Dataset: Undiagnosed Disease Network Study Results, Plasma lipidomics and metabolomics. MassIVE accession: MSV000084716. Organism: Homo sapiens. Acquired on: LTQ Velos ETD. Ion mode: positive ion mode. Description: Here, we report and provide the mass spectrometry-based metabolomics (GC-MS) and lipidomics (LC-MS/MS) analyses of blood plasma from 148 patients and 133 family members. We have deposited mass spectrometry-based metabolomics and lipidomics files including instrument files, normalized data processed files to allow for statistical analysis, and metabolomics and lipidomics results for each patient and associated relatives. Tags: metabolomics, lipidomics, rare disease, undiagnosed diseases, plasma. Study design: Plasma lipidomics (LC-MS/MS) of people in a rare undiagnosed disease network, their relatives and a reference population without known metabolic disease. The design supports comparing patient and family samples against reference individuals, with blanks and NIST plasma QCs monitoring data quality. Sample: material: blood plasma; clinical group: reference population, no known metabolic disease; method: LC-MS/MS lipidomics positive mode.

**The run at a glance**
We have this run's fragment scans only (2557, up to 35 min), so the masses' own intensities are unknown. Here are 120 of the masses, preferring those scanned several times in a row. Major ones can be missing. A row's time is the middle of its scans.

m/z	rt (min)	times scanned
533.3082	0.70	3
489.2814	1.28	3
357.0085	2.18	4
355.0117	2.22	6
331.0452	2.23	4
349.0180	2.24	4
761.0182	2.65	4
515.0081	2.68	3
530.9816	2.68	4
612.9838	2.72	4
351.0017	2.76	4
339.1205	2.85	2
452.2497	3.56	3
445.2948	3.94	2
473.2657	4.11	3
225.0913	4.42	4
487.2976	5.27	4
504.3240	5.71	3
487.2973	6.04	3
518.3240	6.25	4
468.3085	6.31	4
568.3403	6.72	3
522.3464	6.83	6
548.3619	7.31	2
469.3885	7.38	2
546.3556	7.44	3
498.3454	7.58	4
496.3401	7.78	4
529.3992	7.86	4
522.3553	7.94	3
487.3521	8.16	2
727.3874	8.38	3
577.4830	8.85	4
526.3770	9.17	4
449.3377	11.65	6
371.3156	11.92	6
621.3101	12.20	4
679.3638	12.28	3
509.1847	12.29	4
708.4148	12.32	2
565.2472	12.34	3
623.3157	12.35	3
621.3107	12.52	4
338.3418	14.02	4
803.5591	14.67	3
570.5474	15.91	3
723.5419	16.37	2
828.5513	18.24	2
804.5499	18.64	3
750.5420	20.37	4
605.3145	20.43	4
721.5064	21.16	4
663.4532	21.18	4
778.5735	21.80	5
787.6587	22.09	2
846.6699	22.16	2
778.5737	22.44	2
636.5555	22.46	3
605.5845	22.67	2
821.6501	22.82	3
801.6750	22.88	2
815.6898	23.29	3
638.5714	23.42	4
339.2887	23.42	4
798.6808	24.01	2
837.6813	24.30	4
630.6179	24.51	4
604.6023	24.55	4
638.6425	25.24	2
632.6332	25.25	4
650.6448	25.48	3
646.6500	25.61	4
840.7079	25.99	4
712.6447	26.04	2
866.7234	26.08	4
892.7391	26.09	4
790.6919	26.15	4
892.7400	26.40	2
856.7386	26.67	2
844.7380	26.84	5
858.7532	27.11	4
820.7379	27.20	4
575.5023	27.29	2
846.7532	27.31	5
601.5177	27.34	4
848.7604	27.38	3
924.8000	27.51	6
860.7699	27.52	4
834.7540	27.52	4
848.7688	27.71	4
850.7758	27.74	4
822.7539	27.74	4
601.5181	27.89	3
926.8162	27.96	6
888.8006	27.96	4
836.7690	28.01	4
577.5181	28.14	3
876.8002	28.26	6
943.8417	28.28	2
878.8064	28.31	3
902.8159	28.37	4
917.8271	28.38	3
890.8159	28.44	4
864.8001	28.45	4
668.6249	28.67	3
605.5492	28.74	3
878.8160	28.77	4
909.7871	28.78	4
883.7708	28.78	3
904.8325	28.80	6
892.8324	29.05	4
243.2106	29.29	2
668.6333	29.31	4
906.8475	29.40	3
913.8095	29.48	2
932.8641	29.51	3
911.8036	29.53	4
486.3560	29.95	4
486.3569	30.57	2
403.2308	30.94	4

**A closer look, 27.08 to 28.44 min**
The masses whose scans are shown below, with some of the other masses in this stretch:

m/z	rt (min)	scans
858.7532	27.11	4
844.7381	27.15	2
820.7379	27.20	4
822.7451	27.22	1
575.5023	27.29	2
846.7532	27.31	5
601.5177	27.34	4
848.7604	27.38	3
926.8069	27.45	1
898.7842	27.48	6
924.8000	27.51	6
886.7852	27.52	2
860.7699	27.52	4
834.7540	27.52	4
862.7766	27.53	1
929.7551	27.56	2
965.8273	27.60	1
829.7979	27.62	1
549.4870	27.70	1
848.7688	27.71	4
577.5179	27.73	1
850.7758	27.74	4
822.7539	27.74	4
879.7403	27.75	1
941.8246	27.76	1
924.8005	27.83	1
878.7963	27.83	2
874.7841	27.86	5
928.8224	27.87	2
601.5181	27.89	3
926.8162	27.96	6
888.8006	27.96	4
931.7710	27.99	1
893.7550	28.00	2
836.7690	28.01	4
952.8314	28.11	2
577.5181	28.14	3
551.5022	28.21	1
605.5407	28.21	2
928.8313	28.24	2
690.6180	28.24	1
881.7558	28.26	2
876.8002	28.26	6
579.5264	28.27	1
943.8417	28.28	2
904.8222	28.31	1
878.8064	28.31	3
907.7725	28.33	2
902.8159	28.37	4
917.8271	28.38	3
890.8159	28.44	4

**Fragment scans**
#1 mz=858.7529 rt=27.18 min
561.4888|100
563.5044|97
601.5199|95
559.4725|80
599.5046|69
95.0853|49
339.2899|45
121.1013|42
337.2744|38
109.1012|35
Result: Level 3: TG 51:4 | C54H96O6 | [M+NH4]+.
Assigned peaks: 601.5199 C39H69O4+; 599.5046 C39H67O4+; 563.5044 C36H67O4+; 561.4888 C36H65O4+; 559.4725 C36H63O4+; 339.2899 C21H39O3+; 337.2744 C21H37O3+; 121.1013 C9H13+; 109.1012 C8H13+; 95.0853 C7H11+

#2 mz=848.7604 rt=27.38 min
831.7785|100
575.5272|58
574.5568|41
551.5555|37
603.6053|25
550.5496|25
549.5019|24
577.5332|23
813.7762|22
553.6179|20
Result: Tentative composition C53H100NO6+. The selected precursor is its M+2 isotope peak.

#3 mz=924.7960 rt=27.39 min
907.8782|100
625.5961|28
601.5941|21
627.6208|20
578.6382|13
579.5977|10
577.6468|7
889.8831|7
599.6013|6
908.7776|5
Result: Composition C59H104NO6+; not identified further. The selected precursor is its M+2 isotope peak.

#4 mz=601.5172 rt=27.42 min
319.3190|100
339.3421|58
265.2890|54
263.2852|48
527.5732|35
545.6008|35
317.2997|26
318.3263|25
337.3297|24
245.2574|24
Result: Tentative composition C39H69O4+. This scan alone may not settle the call.

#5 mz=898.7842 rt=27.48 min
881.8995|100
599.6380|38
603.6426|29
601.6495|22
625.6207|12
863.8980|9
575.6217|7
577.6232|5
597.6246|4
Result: Tentative composition C57H104NO6+.

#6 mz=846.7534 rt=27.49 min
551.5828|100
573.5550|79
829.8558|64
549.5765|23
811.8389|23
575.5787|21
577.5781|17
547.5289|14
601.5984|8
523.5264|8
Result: Tentative composition C53H100NO6+.

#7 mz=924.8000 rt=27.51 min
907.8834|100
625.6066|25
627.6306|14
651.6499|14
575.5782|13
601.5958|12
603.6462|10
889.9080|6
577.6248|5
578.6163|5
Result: Tentative composition C59H106NO6+. This scan alone may not settle the call. Some main peaks are unassigned, so the spectrum may be mixed.

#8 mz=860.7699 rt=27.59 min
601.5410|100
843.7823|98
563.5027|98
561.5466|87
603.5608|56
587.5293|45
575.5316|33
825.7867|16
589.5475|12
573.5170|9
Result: Tentative composition C54H102NO6+.
Assigned peaks: 603.5608 C39H73NO3+•; 601.5410 C36H73O6+; 587.5293 C38H69NO3+•; 563.5027 C36H67O4+

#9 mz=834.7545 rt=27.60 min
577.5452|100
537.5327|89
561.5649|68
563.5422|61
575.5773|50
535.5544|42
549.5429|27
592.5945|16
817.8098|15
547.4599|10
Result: Tentative composition C52H100NO6+.

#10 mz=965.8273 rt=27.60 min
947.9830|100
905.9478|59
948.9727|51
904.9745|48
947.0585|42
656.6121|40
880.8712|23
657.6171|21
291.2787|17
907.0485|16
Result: Tentative composition C61H109N2O6+. This ion alone may not settle the call.

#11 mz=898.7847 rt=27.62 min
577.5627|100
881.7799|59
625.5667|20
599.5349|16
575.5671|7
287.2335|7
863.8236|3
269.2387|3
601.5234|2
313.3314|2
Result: Tentative composition C57H104NO6+.

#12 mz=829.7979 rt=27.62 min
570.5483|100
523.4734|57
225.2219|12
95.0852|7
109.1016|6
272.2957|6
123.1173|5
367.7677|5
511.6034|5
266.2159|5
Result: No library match. Formula: undetermined. Fragments with one fitting formula: 123.1173 C9H15+, 109.1016 C8H13+, 95.0852 C7H11+.

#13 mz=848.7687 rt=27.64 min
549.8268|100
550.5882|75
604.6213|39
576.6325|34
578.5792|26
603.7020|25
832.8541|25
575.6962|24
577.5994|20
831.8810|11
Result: Tentative composition C53H102NO6+.

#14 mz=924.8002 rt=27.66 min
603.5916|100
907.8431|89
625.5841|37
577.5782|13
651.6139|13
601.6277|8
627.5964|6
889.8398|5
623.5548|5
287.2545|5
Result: Composition C59H106NO6+; not identified further. This scan alone may not settle the call.

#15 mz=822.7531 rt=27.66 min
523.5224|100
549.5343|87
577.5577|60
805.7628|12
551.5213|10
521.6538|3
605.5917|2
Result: Tentative composition C51H100NO6+. This scan alone may not settle the call.

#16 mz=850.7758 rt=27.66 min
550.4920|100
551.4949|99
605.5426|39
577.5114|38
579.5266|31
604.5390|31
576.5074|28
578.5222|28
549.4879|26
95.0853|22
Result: Composition C53H102NO6+; not identified further. The selected precursor is its M+2 isotope peak.

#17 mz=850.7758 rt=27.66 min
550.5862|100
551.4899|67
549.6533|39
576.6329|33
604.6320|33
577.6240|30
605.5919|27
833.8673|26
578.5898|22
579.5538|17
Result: Tentative composition C53H102NO6+. The selected precursor is its M+2 isotope peak.

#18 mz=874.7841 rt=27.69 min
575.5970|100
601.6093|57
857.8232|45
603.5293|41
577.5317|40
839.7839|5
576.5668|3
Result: Tentative composition C55H104NO6+.

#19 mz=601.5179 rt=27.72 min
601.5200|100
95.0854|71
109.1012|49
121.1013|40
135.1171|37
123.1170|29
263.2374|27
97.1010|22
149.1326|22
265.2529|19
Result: Tentative composition C39H69O4+.
Assigned peaks: 601.5200 precursor; 265.2529 C18H33O+; 263.2374 C18H31O+; 149.1326 C11H17+; 135.1171 C10H15+; 123.1170 C9H15+; 121.1013 C9H13+; 109.1012 C8H13+; 97.1010 C7H13+; 95.0854 C7H11+

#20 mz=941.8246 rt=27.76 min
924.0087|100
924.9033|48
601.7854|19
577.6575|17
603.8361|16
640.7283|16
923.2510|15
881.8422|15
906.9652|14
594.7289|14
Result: Tentative composition C59H109N2O6+. This ion alone may not settle the call.

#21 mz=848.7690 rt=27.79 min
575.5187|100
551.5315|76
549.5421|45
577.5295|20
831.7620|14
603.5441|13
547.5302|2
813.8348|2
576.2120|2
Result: Composition C53H102NO6+; not identified further. This scan alone may not settle the call.

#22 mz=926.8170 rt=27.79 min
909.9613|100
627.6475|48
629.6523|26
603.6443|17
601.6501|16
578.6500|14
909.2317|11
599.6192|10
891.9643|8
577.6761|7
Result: Composition C59H108NO6+; not identified further. This scan alone may not settle the call.

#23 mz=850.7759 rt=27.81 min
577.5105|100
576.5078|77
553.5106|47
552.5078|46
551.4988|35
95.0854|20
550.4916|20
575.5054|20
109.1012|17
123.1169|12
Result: Composition C53H102NO6+; not identified further. The selected precursor is its M+2 isotope peak.

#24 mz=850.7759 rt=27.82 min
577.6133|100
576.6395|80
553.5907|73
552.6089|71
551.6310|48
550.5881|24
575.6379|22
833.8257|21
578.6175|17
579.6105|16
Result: Composition C53H102NO6+; not identified further. The selected precursor is its M+2 isotope peak.

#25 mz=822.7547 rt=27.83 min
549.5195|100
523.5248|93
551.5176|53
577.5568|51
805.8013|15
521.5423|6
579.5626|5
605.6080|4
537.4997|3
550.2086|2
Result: Tentative composition C51H100NO6+. This scan alone may not settle the call.

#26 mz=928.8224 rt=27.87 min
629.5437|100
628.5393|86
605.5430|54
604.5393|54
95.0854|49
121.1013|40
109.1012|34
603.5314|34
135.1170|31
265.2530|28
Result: Composition C59H108NO6+; not identified further. The selected precursor is its M+2 isotope peak.

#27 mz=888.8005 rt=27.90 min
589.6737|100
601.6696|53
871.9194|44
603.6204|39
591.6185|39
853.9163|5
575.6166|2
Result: Tentative composition C56H106NO6+.

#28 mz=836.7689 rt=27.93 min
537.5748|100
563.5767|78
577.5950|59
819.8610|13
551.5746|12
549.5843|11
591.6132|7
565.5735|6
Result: Tentative composition C52H102NO6+. This scan alone may not settle the call.

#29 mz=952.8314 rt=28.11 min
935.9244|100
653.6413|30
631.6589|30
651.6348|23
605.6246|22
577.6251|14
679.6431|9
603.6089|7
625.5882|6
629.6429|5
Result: Tentative composition C61H110NO6+. This scan alone may not settle the call.

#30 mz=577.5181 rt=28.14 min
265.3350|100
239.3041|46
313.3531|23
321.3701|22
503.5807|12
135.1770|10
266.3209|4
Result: Composition C37H69O4+; not identified further. This scan alone may not settle the call.

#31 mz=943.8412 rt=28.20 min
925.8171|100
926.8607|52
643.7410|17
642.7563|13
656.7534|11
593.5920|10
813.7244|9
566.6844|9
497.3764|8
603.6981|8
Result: Tentative composition C59H111N2O6+. This ion alone may not settle the call.

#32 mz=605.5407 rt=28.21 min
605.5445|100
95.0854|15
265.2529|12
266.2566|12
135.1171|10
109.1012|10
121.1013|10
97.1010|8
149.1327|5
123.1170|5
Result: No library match. Formula: undetermined. Fragments with one fitting formula: 149.1327 C11H17+, 135.1171 C10H15+, 123.1170 C9H15+, 121.1013 C9H13+, 109.1012 C8H13+, 97.1010 C7H13+, 95.0854 C7H11+.

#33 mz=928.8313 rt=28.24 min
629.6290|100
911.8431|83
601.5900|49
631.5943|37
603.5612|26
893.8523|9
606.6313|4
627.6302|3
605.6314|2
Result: Tentative composition C59H110NO6+.

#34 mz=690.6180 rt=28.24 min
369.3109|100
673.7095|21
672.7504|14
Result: Tentative composition C47H80NO2+. This scan alone may not settle the call. Some main peaks are unassigned, so the spectrum may be mixed.

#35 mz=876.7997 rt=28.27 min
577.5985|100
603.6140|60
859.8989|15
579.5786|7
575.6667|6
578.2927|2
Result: Tentative composition C55H106NO6+.

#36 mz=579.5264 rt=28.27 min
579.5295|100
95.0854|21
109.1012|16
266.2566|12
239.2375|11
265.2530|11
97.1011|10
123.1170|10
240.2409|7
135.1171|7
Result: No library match. Formula: undetermined. Fragments with one fitting formula: 135.1171 C10H15+, 123.1170 C9H15+, 109.1012 C8H13+, 97.1011 C7H13+, 95.0854 C7H11+.

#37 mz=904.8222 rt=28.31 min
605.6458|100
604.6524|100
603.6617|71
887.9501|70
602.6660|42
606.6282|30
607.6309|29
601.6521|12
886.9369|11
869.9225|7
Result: Composition C57H108NO6+; not identified further. The selected precursor is its M+2 isotope peak.

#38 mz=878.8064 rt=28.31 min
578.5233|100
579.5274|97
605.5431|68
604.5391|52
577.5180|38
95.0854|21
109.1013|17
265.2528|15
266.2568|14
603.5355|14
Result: Tentative composition C55H106NO6+. The selected precursor is its M+2 isotope peak.

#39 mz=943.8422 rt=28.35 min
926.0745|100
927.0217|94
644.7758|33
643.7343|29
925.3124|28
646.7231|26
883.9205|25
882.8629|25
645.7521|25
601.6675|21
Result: Tentative composition C59H111N2O6+. This ion alone may not settle the call.

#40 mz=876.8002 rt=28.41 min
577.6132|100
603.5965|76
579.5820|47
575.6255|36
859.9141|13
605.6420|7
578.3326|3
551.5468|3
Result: Composition C55H106NO6+; not identified further. This scan alone may not settle the call.

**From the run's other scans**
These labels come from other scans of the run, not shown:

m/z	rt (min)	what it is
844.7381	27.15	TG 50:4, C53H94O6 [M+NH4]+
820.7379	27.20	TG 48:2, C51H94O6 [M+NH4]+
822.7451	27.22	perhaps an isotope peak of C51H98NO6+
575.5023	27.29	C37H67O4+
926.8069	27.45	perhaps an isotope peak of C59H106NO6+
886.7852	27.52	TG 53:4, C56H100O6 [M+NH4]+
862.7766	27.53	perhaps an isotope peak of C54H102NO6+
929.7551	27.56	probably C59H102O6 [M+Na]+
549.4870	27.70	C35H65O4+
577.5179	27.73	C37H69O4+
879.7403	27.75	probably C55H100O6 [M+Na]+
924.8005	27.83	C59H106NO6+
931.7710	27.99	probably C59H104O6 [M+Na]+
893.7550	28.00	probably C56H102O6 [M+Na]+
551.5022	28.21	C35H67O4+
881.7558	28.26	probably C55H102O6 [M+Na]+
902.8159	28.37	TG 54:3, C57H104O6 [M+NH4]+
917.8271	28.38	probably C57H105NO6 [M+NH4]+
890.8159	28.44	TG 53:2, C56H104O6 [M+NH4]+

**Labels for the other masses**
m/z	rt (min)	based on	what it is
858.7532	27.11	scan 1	TG 51:4, C54H96O6 [M+NH4]+
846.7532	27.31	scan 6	tentatively C53H100NO6+
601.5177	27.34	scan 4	tentatively C39H69O4+
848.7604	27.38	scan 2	perhaps an isotope peak of C53H100NO6+
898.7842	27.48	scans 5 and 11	tentatively C57H104NO6+
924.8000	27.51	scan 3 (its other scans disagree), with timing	probably [M+NH4]+ of the molecule that gives 929.7551 (C59H102O6)
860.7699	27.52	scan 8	tentatively C54H102NO6+
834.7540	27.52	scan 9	tentatively C52H100NO6+
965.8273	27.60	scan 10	tentatively C61H109N2O6+
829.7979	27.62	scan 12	unknown
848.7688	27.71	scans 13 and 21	tentatively C53H102NO6+
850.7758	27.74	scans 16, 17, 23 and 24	perhaps an isotope peak of C53H102NO6+
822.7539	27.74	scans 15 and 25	tentatively C51H100NO6+
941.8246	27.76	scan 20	tentatively C59H109N2O6+
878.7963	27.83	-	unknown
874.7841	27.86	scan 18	tentatively C55H104NO6+
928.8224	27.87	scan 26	perhaps an isotope peak of C59H108NO6+
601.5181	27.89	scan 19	tentatively C39H69O4+
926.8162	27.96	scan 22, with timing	probably [M+NH4]+ of the molecule that gives 931.7710 (C59H104O6)
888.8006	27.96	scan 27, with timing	probably [M+NH4]+ of the molecule that gives 893.7550 (C56H102O6)
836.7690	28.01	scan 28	tentatively C52H102NO6+
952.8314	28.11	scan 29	tentatively C61H110NO6+
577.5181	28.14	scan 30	probably C37H69O4+
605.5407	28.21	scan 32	unknown
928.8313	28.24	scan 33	tentatively C59H110NO6+
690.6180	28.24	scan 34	tentatively C47H80NO2+ (the spectrum may be mixed)
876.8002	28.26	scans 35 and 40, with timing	probably [M+NH4]+ of the molecule that gives 881.7558 (C55H102O6)
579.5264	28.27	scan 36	unknown
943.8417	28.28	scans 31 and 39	tentatively C59H111N2O6+
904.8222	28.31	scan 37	perhaps an isotope peak of C57H108NO6+
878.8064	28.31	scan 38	perhaps an isotope peak of C55H106NO6+
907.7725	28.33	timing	probably [M+Na]+ of the molecule that gives 902.8159 (TG 54:3)

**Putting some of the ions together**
- At 27.56 min, 2 masses probably come from one molecule, C59H102O6: 929.7551 [M+Na]+ and 924.8000 [M+NH4]+.
- At 27.99 min, 2 masses probably come from one molecule, C59H104O6: 931.7710 [M+Na]+ and 926.8162 [M+NH4]+.
- At 28.00 min, 2 masses probably come from one molecule, C56H102O6: 893.7550 [M+Na]+ and 888.8006 [M+NH4]+.
- At 28.26 min, 2 masses probably come from one molecule, C55H102O6: 881.7558 [M+Na]+ and 876.8002 [M+NH4]+.
- At 28.37 min, 2 masses probably come from one molecule, TG 54:3 (C57H104O6): 902.8159 [M+NH4]+ and 907.7725 [M+Na]+.